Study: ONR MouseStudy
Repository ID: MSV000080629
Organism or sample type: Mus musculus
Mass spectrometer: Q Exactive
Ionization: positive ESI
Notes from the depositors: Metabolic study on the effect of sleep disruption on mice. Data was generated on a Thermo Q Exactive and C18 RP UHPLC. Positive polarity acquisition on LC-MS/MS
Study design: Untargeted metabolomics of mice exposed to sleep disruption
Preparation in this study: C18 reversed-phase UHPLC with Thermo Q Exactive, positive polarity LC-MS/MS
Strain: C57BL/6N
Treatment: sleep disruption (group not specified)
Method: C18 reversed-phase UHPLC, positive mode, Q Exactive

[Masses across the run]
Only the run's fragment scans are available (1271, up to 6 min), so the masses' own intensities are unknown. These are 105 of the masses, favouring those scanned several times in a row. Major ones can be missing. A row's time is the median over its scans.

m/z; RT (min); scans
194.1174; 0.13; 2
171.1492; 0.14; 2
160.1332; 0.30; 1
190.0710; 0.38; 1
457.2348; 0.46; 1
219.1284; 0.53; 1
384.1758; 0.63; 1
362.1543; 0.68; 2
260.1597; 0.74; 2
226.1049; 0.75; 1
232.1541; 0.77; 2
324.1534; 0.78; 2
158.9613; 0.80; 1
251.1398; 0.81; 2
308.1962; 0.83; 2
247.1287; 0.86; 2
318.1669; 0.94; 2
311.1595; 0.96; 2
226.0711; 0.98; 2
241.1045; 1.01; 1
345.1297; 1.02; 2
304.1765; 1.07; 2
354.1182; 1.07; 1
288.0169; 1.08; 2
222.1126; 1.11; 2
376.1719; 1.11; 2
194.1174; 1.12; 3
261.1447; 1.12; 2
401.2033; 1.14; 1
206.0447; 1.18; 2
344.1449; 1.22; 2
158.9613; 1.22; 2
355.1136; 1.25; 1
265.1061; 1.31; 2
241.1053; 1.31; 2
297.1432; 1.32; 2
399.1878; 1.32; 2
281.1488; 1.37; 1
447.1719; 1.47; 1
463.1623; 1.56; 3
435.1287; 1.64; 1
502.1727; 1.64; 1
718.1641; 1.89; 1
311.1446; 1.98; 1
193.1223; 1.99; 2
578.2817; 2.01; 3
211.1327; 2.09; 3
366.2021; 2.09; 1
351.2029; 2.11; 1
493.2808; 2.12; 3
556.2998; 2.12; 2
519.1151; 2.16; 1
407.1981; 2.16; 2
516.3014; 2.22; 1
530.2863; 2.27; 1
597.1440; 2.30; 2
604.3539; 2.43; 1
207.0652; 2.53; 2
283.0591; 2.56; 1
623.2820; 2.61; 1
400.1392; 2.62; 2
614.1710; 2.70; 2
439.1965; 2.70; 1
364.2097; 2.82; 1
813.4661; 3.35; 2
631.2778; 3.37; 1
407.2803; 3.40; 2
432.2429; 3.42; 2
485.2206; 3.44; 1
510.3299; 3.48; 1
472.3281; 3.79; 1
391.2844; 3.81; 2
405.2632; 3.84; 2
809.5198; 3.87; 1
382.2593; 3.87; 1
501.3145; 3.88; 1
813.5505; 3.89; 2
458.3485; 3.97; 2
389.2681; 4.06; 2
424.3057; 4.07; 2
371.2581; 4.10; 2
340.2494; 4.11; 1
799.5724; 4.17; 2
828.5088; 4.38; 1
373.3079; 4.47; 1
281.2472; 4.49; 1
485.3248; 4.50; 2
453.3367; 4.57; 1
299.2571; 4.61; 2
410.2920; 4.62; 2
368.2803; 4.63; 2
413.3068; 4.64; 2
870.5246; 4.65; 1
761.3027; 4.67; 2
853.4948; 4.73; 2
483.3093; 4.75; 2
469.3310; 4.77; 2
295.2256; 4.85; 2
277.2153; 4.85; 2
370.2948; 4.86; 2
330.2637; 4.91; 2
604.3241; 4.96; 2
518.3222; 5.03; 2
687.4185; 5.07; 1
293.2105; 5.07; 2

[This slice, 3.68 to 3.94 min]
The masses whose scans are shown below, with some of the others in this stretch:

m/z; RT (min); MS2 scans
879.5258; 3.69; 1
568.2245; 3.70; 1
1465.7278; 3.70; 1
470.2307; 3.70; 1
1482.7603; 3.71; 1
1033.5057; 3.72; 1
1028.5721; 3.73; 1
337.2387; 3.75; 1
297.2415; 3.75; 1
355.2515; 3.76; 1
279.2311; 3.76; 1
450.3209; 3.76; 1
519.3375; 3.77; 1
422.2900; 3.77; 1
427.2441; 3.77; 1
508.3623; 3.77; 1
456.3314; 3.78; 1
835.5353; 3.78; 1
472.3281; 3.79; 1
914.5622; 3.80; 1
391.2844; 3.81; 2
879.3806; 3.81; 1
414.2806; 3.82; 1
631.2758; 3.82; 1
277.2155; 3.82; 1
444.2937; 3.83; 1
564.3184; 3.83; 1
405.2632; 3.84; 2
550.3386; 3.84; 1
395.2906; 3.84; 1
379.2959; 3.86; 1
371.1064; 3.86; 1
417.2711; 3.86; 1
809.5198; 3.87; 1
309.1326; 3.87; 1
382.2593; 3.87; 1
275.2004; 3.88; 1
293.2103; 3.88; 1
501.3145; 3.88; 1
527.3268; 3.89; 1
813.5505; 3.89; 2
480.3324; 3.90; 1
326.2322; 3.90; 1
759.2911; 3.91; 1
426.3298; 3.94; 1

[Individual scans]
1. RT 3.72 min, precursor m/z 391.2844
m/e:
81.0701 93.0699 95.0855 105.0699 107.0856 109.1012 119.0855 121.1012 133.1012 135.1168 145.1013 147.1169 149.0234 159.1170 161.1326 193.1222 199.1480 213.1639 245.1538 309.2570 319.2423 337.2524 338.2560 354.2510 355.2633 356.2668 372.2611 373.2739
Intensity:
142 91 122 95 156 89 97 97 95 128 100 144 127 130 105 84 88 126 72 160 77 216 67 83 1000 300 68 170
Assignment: [M+H]+ of C24H38O4; probably 12-Ketolithocholic acid, CC(CCC(=O)O)C1CCC2C3CCC4CC(O)CCC4(C)C3CC(=O)C12C or a near isomer. (p = 0.81).
Chance of each structure for C24H38O4 [M+H]+: 12-Ketolithocholic acid, CC(CCC(=O)O)C1CCC2C3CCC4CC(O)CCC4(C)C3CC(=O)C12C 0.28 | CC(CCC(=O)O)C1CCC2C3CCC4CCCCC4(C)C3C(=O)C(O)C12C 0.07 | 3beta-Hydroxy-11-oxo-5beta-cholan-24-oic Acid, CC(CCC(=O)O)C1CCC2C3CCC4CC(O)CCC4(C)C3C(=O)CC12C 0.04 | 3a,7k-chenodeoxy-cholic-acid, CC(CCC(=O)O)C1CCC2C3C(=O)CC4CC(O)CCC4(C)C3CCC12C 0.04 | 7beta-Hydroxy-12-oxo-5beta-cholan-24-oic Acid, CC(CCC(=O)O)C1CCC2C3C(O)CC4CCCCC4(C)C3CC(=O)C12C 0.04 | not listed 0.53
Annotated peaks: 81.0701 C6H9+ | 93.0699 C7H9+ | 95.0855 C7H11+ | 105.0699 C8H9+ | 107.0856 C8H11+ | 109.1012 C8H13+ | 119.0855 C9H11+ | 121.1012 C9H13+ | 133.1012 C10H13+ | 135.1168 C10H15+ | 145.1013 C11H13+ | 147.1169 C11H15+ | 149.0234 C8H5O3+ | 159.1170 C12H15+ | 161.1326 C12H17+ | 193.1222 C12H17O2+ | 199.1480 C15H19+ | 213.1639 C16H21+ | 245.1538 C16H21O2+ | 309.2570 C23H33+ | 319.2423 C24H31+ | 337.2524 C24H33O+ | 355.2633 C24H35O2+ | 373.2739 C24H37O3+

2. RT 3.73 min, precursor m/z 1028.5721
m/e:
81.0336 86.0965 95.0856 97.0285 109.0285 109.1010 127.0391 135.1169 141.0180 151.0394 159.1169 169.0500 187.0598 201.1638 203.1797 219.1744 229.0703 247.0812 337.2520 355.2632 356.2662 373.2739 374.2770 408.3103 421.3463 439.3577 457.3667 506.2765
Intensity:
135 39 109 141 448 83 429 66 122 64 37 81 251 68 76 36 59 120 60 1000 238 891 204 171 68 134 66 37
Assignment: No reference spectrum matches. No confident formula. Small ions: 135.1169 C10H15+, 127.0391 C6H7O3+, 109.1010 C8H13+, 109.0285 C6H5O2+, 97.0285 C5H5O2+, 95.0856 C7H11+, 81.0336 C5H5O+.

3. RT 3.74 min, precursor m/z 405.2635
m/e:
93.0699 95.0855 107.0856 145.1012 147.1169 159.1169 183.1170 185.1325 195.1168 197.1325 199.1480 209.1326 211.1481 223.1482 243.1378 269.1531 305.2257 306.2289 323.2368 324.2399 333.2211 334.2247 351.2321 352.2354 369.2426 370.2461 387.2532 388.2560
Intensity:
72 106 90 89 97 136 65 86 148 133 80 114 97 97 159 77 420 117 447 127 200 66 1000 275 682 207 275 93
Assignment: [M+H]+ of 3a-7,12-diketo-cholanic-acid (C24H36O5); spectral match. CC(CCC(=O)O)C1CCC2C3C(=O)CC4CC(O)CCC4(C)C3CC(=O)C12C. Compound class: Lipids and lipid-like molecules > Steroids and steroid derivatives.
Annotated peaks: 107.0856 C8H11+ | 145.1012 C11H13+ | 147.1169 C11H15+ | 159.1169 C12H15+ | 183.1170 C14H15+ | 185.1325 C14H17+ | 195.1168 C15H15+ | 197.1325 C15H17+ | 199.1480 C15H19+ | 209.1326 C16H17+ | 211.1481 C16H19+ | 243.1378 C16H19O2+ | 305.2257 C23H29+ | 323.2368 C23H31O+ | 333.2211 C24H29O+ | 351.2321 C24H31O2+ | 369.2426 C24H33O3+ | 387.2532 C24H35O4+

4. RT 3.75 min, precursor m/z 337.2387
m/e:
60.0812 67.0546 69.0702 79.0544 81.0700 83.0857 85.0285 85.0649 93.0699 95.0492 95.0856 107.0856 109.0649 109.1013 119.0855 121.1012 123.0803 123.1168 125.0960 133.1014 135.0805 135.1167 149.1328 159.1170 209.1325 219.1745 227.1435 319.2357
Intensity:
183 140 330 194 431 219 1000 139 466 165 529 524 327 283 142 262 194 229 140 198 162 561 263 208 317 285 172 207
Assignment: Ion formula probably C20H33O4+. This scan alone may not settle the call. (p = 0.78).
Annotated peaks: 67.0546 C5H7+ | 69.0702 C5H9+ | 79.0544 C6H7+ | 81.0700 C6H9+ | 83.0857 C6H11+ | 85.0285 C4H5O2+ | 85.0649 C5H9O+ | 93.0699 C7H9+ | 95.0492 C6H7O+ | 95.0856 C7H11+ | 107.0856 C8H11+ | 109.0649 C7H9O+ | 109.1013 C8H13+ | 119.0855 C9H11+ | 121.1012 C9H13+ | 123.0803 C8H11O+ | 123.1168 C9H15+ | 125.0960 C8H13O+ | 133.1014 C10H13+ | 135.0805 C9H11O+ | 135.1167 C10H15+ | 149.1328 C11H17+ | 159.1170 C12H15+ | 219.1745 C15H23O+

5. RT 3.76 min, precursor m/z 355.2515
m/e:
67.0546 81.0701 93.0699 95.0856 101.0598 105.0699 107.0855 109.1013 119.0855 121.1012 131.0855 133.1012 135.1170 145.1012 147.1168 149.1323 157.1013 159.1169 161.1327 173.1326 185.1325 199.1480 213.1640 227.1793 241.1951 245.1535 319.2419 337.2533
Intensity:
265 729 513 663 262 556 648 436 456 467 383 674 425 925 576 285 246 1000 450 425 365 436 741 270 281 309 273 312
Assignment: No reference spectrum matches. Ranked ion formulas (unconfirmed): C19H36N2O2P+ 0.10. Small ions: 161.1327 C12H17+, 149.1323 C11H17+, 147.1168 C11H15+, 145.1012 C11H13+, 135.1170 C10H15+, 133.1012 C10H13+, 131.0855 C10H11+, 121.1012 C9H13+, 119.0855 C9H11+, 109.1013 C8H13+, 107.0855 C8H11+, 105.0699 C8H9+, 101.0598 C5H9O2+, 95.0856 C7H11+, 93.0699 C7H9+, 81.0701 C6H9+, 67.0546 C5H7+.

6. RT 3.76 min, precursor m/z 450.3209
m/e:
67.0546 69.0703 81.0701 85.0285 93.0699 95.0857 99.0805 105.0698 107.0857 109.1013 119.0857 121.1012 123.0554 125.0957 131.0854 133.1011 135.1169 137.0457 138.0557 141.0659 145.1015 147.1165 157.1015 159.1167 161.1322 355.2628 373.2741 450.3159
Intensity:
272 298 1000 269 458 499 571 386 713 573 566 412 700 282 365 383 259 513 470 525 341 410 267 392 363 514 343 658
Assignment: Ion formula C26H44NO5+; adduct and structure open. (p = 0.99).
Annotated peaks: 67.0546 C5H7+ | 69.0703 C5H9+ | 81.0701 C6H9+ | 85.0285 C4H5O2+ | 93.0699 C7H9+ | 95.0857 C7H11+ | 99.0805 C6H11O+ | 105.0698 C8H9+ | 107.0857 C8H11+ | 109.1013 C8H13+ | 119.0857 C9H11+ | 121.1012 C9H13+ | 125.0957 C8H13O+ | 131.0854 C10H11+ | 133.1011 C10H13+ | 135.1169 C10H15+ | 145.1015 C11H13+ | 147.1165 C11H15+ | 157.1015 C12H13+ | 159.1167 C12H15+ | 161.1322 C12H17+ | 355.2628 C24H35O2+ | 373.2741 C24H37O3+

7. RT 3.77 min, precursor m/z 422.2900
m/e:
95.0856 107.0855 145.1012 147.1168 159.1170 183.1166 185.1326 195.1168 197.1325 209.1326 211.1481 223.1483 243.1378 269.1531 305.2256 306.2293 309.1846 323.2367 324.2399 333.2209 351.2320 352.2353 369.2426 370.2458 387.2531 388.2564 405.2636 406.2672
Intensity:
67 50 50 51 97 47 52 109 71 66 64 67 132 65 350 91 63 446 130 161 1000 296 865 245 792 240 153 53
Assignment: Comes out with scan 3, and the two masses fit one molecule, C24H36O5, as [M+H]+ there and [M+NH4]+ here. [M+NH4]+ of C24H36O5; a weak lead is 3a-7,12-diketo-cholanic-acid, CC(CCC(=O)O)C1CCC2C3C(=O)CC4CC(O)CCC4(C)C3CC(=O)C12C or something close to it. (p = 0.65). Likely class: Steroids and steroid derivatives.
Chance of each structure for C24H36O5 [M+NH4]+: 3a-7,12-diketo-cholanic-acid, CC(CCC(=O)O)C1CCC2C3C(=O)CC4CC(O)CCC4(C)C3CC(=O)C12C 0.34 | 3alpha-Hydroxy-1,7-dioxo-5beta-cholan-24-oic Acid, CC(CCC(=O)O)C1CCC2C3C(=O)CC4CC(O)CC(=O)C4(C)C3CCC12C 0.05 | CC(CCC(=O)O)C1CCC2C3CC(=O)C4CC(=O)CCC4(C)C3CC(O)C12C 0.03 | not listed 0.58
Annotated peaks: 95.0856 C7H11+ | 107.0855 C8H11+ | 145.1012 C11H13+ | 147.1168 C11H15+ | 159.1170 C12H15+ | 183.1166 C14H15+ | 185.1326 C14H17+ | 195.1168 C15H15+ | 197.1325 C15H17+ | 209.1326 C16H17+ | 211.1481 C16H19+ | 223.1483 C17H19+ | 305.2256 C23H29+ | 309.1846 C21H25O2+ | 323.2367 C23H31O+ | 333.2209 C24H29O+ | 351.2320 C24H31O2+ | 369.2426 C24H33O3+ | 387.2531 C24H35O4+ | 405.2636 C24H37O5+

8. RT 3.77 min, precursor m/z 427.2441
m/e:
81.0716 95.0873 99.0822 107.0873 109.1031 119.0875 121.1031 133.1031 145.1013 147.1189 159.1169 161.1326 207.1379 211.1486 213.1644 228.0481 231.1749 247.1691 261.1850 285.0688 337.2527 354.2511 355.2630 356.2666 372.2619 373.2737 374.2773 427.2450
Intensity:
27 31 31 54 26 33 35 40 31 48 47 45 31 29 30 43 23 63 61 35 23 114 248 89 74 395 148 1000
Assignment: Elutes with scan 3, and together they fit one molecule, C24H36O5, as [M+H]+ there and [M+Na]+ here. The ion is then C24H36NaO5+.

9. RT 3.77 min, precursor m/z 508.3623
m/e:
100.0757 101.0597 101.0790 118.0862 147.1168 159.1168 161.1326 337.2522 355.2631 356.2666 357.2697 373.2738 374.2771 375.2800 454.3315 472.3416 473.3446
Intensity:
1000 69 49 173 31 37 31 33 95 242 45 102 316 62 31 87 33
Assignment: [M+H]+ of C29H49NO6; a weak lead is Val-CA, CC(C)C(NC(=O)CCC(C)C1CCC2C3C(O)CC4CC(O)CCC4(C)C3CC(O)C12C)C(=O)O or something close to it. (p = 0.53). Likely class: Steroids and steroid derivatives.
Annotated peaks: 100.0757 C5H10NO+ | 101.0597 C5H9O2+ | 118.0862 C5H12NO2+ | 373.2738 C24H37O3+ | 472.3416 C29H46NO4+

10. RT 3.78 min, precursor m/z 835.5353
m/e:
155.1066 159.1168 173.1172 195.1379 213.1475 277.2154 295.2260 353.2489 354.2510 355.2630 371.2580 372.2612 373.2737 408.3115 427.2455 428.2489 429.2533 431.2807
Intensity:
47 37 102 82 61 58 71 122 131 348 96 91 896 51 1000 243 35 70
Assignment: Ion formula probably C48H76NaO10+. This ion alone may not settle the call. (p = 0.57).
Annotated peaks: 155.1066 C9H15O2+ | 173.1172 C9H17O3+ | 195.1379 C12H19O2+ | 213.1475 C12H21O3+ | 353.2489 C24H33O2+ | 354.2510 C22H35NaO2+• | 355.2630 C24H35O2+ | 371.2580 C24H35O3+ | 373.2737 C24H37O3+ | 431.2807 C26H39O5+

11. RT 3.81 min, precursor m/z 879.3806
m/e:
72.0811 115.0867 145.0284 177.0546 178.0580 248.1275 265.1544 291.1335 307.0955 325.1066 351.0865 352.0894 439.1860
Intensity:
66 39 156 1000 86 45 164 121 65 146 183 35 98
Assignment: Ion formula probably C48H55N4O12+. (p = 0.89).
Annotated peaks: 72.0811 C4H10N+ | 145.0284 C9H5O2+ | 177.0546 C10H9O3+ | 248.1275 C14H18NO3+ | 265.1544 C14H21N2O3+ | 291.1335 C15H19N2O4+ | 307.0955 C19H15O4+ | 439.1860 C24H27N2O6+

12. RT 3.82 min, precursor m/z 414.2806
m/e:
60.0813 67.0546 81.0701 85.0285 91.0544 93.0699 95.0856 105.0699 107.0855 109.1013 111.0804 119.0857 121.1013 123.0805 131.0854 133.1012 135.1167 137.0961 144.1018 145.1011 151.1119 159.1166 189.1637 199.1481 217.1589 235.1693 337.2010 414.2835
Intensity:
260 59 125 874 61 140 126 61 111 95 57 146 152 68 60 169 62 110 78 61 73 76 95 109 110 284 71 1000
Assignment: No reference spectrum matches. No confident formula. Small ions: 159.1166 C12H15+, 151.1119 C10H15O+, 145.1011 C11H13+, 135.1167 C10H15+, 133.1012 C10H13+, 131.0854 C10H11+, 121.1013 C9H13+, 119.0857 C9H11+, 109.1013 C8H13+, 107.0855 C8H11+, 105.0699 C8H9+, 95.0856 C7H11+, 93.0699 C7H9+, 91.0544 C7H7+, 85.0285 C4H5O2+, 81.0701 C6H9+, 67.0546 C5H7+, 60.0813 C3H10N+. Often a marker: 85.0285 (the acylcarnitine marker); isomers are possible.

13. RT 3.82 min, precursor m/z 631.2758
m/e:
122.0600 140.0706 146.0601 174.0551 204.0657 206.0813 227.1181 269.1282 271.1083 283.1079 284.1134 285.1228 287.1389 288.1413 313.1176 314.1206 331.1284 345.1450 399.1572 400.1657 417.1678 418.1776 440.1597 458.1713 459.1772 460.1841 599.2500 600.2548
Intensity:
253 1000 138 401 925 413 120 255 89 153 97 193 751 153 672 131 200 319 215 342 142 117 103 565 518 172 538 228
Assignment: [M+H]+ of C34H38N4O8; a weak lead is C=CC1=C(C)C(=Cc2[nH]c(C3c4[nH]c(CC5NC(=O)C(C)=C5CCO)c(C)c4C(=O)C3C(=O)OC)c(CCC(=O)O)c2C)NC1=O or something close to it. (p = 0.52).
Chance of each structure for C34H38N4O8 [M+H]+: C=CC1=C(C)C(=Cc2[nH]c(C3c4[nH]c(CC5NC(=O)C(C)=C5CCO)c(C)c4C(=O)C3C(=O)OC)c(CCC(=O)O)c2C)NC1=O 0.34 | C=CC1=C(C)C(c2[nH]c(C3c4[nH]c(Cc5[nH]c(C=O)c(C)c5CCO)c(C)c4C(=O)C3C(=O)OC)c(CCC(=O)O)c2C)NC1=O 0.03 | not listed 0.63
Annotated peaks: 122.0600 C7H8NO+ | 140.0706 C7H10NO2+ | 146.0601 C9H8NO+ | 174.0551 C10H8NO2+ | 204.0657 C11H10NO3+ | 206.0813 C11H12NO3+ | 227.1181 C14H15N2O+ | 269.1282 C16H17N2O2+ | 271.1083 C15H15N2O3+ | 283.1079 C16H15N2O3+ | 284.1134 C13H18NO6+ | 285.1228 C16H17N2O3+ | 287.1389 C16H19N2O3+ | 313.1176 C17H17N2O4+ | 331.1284 C17H19N2O5+ | 345.1450 C18H21N2O5+ | 400.1657 C24H22N3O3+ | 440.1597 C26H22N3O4+ | 458.1713 C26H24N3O5+ | 459.1772 C23H27N2O8+ | 599.2500 C33H35N4O7+

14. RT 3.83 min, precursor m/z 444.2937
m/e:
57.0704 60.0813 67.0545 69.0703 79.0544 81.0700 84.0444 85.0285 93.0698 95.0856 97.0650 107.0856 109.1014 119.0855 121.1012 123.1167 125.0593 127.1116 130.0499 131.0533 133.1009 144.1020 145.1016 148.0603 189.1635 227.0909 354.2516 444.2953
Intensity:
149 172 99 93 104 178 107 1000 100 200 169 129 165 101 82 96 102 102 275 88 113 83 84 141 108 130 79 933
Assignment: Ion formula probably C23H42NO7+. (p = 0.69).
Annotated peaks: 57.0704 C4H9+ | 60.0813 C3H10N+ | 67.0545 C5H7+ | 69.0703 C5H9+ | 79.0544 C6H7+ | 81.0700 C6H9+ | 84.0444 C4H6NO+ | 85.0285 C4H5O2+ | 93.0698 C7H9+ | 95.0856 C7H11+ | 97.0650 C6H9O+ | 107.0856 C8H11+ | 109.1014 C8H13+ | 119.0855 C9H11+ | 121.1012 C9H13+ | 123.1167 C9H15+ | 125.0593 C7H9O2+ | 127.1116 C8H15O+ | 130.0499 C5H8NO3+ | 133.1009 C10H13+ | 144.1020 C7H14NO2+ | 145.1016 C11H13+ | 148.0603 C5H10NO4+ | 189.1635 C14H21+ | 227.0909 C11H15O5+ | 444.2953 C23H42NO7+ precursor

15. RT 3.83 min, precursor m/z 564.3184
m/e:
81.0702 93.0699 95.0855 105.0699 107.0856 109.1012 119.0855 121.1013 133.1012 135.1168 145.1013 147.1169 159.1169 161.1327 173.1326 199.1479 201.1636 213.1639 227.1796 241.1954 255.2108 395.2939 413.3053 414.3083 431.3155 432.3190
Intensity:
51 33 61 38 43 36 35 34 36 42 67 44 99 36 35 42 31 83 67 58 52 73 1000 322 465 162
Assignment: C27H50NO9S+; most likely C27H46O9S as [M+NH4]+. No structure assigned.

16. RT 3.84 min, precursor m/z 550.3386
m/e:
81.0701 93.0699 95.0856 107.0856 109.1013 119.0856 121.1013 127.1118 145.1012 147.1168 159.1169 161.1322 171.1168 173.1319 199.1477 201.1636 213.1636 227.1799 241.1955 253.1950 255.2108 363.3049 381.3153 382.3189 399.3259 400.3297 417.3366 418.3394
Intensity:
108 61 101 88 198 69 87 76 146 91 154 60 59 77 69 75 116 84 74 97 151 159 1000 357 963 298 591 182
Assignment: C27H52NO8S+; most likely C27H48O8S as [M+NH4]+. No structure assigned.

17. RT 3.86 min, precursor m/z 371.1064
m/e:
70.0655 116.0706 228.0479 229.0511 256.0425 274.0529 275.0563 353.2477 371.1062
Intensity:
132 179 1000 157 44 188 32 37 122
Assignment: Ion formula C19H19N2O4S+; adduct and structure open. (p = 0.97).
Annotated peaks: 70.0655 C4H8N+ | 116.0706 C5H10NO2+ | 228.0479 C13H10NOS+ | 256.0425 C14H10NO2S+ | 274.0529 C14H12NO3S+ | 371.1062 C19H19N2O4S+ precursor

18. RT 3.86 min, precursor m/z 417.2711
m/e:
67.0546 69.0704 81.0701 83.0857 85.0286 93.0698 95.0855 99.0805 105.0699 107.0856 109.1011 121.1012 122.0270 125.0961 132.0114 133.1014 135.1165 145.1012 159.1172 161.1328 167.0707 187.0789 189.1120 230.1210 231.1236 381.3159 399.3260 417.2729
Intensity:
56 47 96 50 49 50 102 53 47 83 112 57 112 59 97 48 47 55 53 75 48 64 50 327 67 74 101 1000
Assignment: C22H38N2NaO4+; most likely C22H38N2O4 as [M+Na]+. No structure assigned. This ion alone may not settle the call. (p = 0.77).
Annotated peaks: 67.0546 C5H7+ | 69.0704 C5H9+ | 81.0701 C6H9+ | 83.0857 C6H11+ | 85.0286 C4H5O2+ | 93.0698 C7H9+ | 95.0855 C7H11+ | 99.0805 C6H11O+ | 105.0699 C8H9+ | 107.0856 C8H11+ | 109.1011 C8H13+ | 121.1012 C9H13+ | 125.0961 C8H13O+ | 133.1014 C10H13+ | 135.1165 C10H15+ | 145.1012 C11H13+ | 159.1172 C12H15+ | 161.1328 C12H17+ | 167.0707 C9H11O3+ | 189.1120 C9H17O4+ | 417.2729 C22H38N2NaO4+ precursor

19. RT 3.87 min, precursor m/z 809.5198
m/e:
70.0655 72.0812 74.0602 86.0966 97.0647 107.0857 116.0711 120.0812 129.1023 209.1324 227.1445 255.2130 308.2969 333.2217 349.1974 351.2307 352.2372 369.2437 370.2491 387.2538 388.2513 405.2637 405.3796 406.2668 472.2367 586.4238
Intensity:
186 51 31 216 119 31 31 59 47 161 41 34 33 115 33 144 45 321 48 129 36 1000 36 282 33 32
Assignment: Appears at about the same time as scan 3, and together they fit one molecule, C24H36O5, as [M+H]+ there and [2M+H]+ here. Going by this scan only: Possibly a dimer of the ion at 405.2637. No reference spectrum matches. No confident formula. Small ions: 120.0812 C8H10N+, 86.0966 C5H12N+, 72.0812 C4H10N+, 70.0655 C4H8N+. Often a marker: 86.0966 (leucine or isoleucine immonium), 70.0655 (proline immonium); isomers are possible.

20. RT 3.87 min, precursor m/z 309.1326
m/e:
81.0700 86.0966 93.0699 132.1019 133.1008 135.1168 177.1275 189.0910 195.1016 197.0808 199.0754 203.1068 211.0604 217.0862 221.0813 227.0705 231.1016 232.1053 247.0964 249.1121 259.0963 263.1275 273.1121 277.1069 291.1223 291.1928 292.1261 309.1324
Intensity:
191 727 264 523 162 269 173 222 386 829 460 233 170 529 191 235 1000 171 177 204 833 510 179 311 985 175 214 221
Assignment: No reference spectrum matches. No confident formula. Precursor loses H2O to 291.1223, CH4O to 277.1069, CH2O2 to 263.1275, C2H4O2 to 249.1121. Small ions: 135.1168 C10H15+, 133.1008 C10H13+, 93.0699 C7H9+, 86.0966 C5H12N+, 81.0700 C6H9+. Often a marker: 86.0966 (leucine or isoleucine immonium); isomers are possible.

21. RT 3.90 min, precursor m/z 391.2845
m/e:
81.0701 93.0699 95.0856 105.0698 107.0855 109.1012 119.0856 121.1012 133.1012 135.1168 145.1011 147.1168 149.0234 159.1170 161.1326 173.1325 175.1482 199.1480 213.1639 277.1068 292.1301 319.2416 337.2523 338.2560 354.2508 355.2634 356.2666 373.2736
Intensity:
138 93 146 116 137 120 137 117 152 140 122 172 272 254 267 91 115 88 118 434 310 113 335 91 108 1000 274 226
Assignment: Ion formula C24H39O4+; adduct and structure open. (p = 1.00).
Chance of each structure for C24H38O4 [M+H]+: 3beta,6beta-Dihydroxychol-4-en-24-oic Acid, CC(CCC(=O)O)C1CCC2C3CC(O)C4=CC(O)CCC4(C)C3CCC12C 0.07 | 3beta,7beta-Dihydroxychol-5-en-24-oic Acid, CC(CCC(=O)O)C1CCC2C3C(O)C=C4CC(O)CCC4(C)C3CCC12C 0.06 | not listed 0.87
Annotated peaks: 81.0701 C6H9+ | 93.0699 C7H9+ | 95.0856 C7H11+ | 105.0698 C8H9+ | 107.0855 C8H11+ | 109.1012 C8H13+ | 119.0856 C9H11+ | 121.1012 C9H13+ | 133.1012 C10H13+ | 135.1168 C10H15+ | 145.1011 C11H13+ | 147.1168 C11H15+ | 149.0234 C8H5O3+ | 159.1170 C12H15+ | 161.1326 C12H17+ | 173.1325 C13H17+ | 175.1482 C13H19+ | 199.1480 C15H19+ | 213.1639 C16H21+ | 319.2416 C24H31+ | 337.2523 C24H33O+ | 355.2634 C24H35O2+ | 373.2736 C24H37O3+

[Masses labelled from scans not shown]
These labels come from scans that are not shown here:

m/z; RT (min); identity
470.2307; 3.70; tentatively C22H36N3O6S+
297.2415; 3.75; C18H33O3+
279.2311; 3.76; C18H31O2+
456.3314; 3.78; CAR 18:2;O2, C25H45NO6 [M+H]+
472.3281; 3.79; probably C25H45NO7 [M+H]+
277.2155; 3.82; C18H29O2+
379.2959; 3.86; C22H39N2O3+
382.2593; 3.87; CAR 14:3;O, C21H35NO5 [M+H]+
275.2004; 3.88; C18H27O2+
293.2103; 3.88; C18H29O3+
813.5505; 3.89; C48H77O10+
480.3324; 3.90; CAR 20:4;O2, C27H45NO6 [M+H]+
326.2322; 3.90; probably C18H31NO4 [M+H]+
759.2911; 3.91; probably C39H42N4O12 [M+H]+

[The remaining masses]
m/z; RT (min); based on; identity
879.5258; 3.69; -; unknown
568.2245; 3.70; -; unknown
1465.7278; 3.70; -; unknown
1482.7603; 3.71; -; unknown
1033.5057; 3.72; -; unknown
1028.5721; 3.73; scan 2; unknown
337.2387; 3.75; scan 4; tentatively C20H33O4+
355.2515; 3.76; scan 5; unknown
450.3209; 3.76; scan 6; C26H44NO5+
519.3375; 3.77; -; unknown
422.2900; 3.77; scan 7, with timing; probably [M+NH4]+ of the molecule that gives 405.2632 (putatively 3a-7,12-diketo-cholanic-acid)
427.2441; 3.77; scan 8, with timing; probably [M+Na]+ of the molecule that gives 405.2632 (putatively 3a-7,12-diketo-cholanic-acid)
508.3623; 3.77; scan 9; tentatively Val-CA or an isomer, C29H49NO6 [M+H]+
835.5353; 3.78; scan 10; tentatively C48H76NaO10+
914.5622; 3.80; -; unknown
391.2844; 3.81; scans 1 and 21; likely 12-Ketolithocholic acid or an isomer, C24H38O4 [M+H]+
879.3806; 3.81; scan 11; tentatively C48H55N4O12+
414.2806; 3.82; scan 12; unknown
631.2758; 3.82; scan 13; tentatively C=CC1=C(C)C(=Cc2[nH]c(C3c4[nH]c(CC5NC(=O)C(C)=C5CCO)c(C)c4C(=O)C3C(=O)OC)c(CCC(=O)O)c2C)NC1=O or an isomer, C34H38N4O8 [M+H]+
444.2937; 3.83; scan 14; tentatively C23H42NO7+
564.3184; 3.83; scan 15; probably C27H46O9S [M+NH4]+
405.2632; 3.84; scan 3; putatively 3a-7,12-diketo-cholanic-acid, C24H36O5 [M+H]+
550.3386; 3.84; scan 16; probably C27H48O8S [M+NH4]+
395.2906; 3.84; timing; probably [M+H]+ of the molecule that gives 417.2711 (C22H38N2O4)
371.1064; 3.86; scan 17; C19H19N2O4S+
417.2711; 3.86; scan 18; probably C22H38N2O4 [M+Na]+
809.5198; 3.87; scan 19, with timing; probably [2M+H]+ of the molecule that gives 405.2632 (putatively 3a-7,12-diketo-cholanic-acid)
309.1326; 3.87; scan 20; unknown
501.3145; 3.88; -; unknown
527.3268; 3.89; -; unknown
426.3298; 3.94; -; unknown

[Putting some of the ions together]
- At 3.84 min, 4 masses probably come from one molecule, putatively 3a-7,12-diketo-cholanic-acid (C24H36O5): 405.2632 [M+H]+, 427.2441 [M+Na]+, 422.2900 [M+NH4]+ and 809.5198 [2M+H]+.
- At 3.86 min, 2 masses probably come from one molecule, C22H38N2O4: 417.2711 [M+Na]+ and 395.2906 [M+H]+.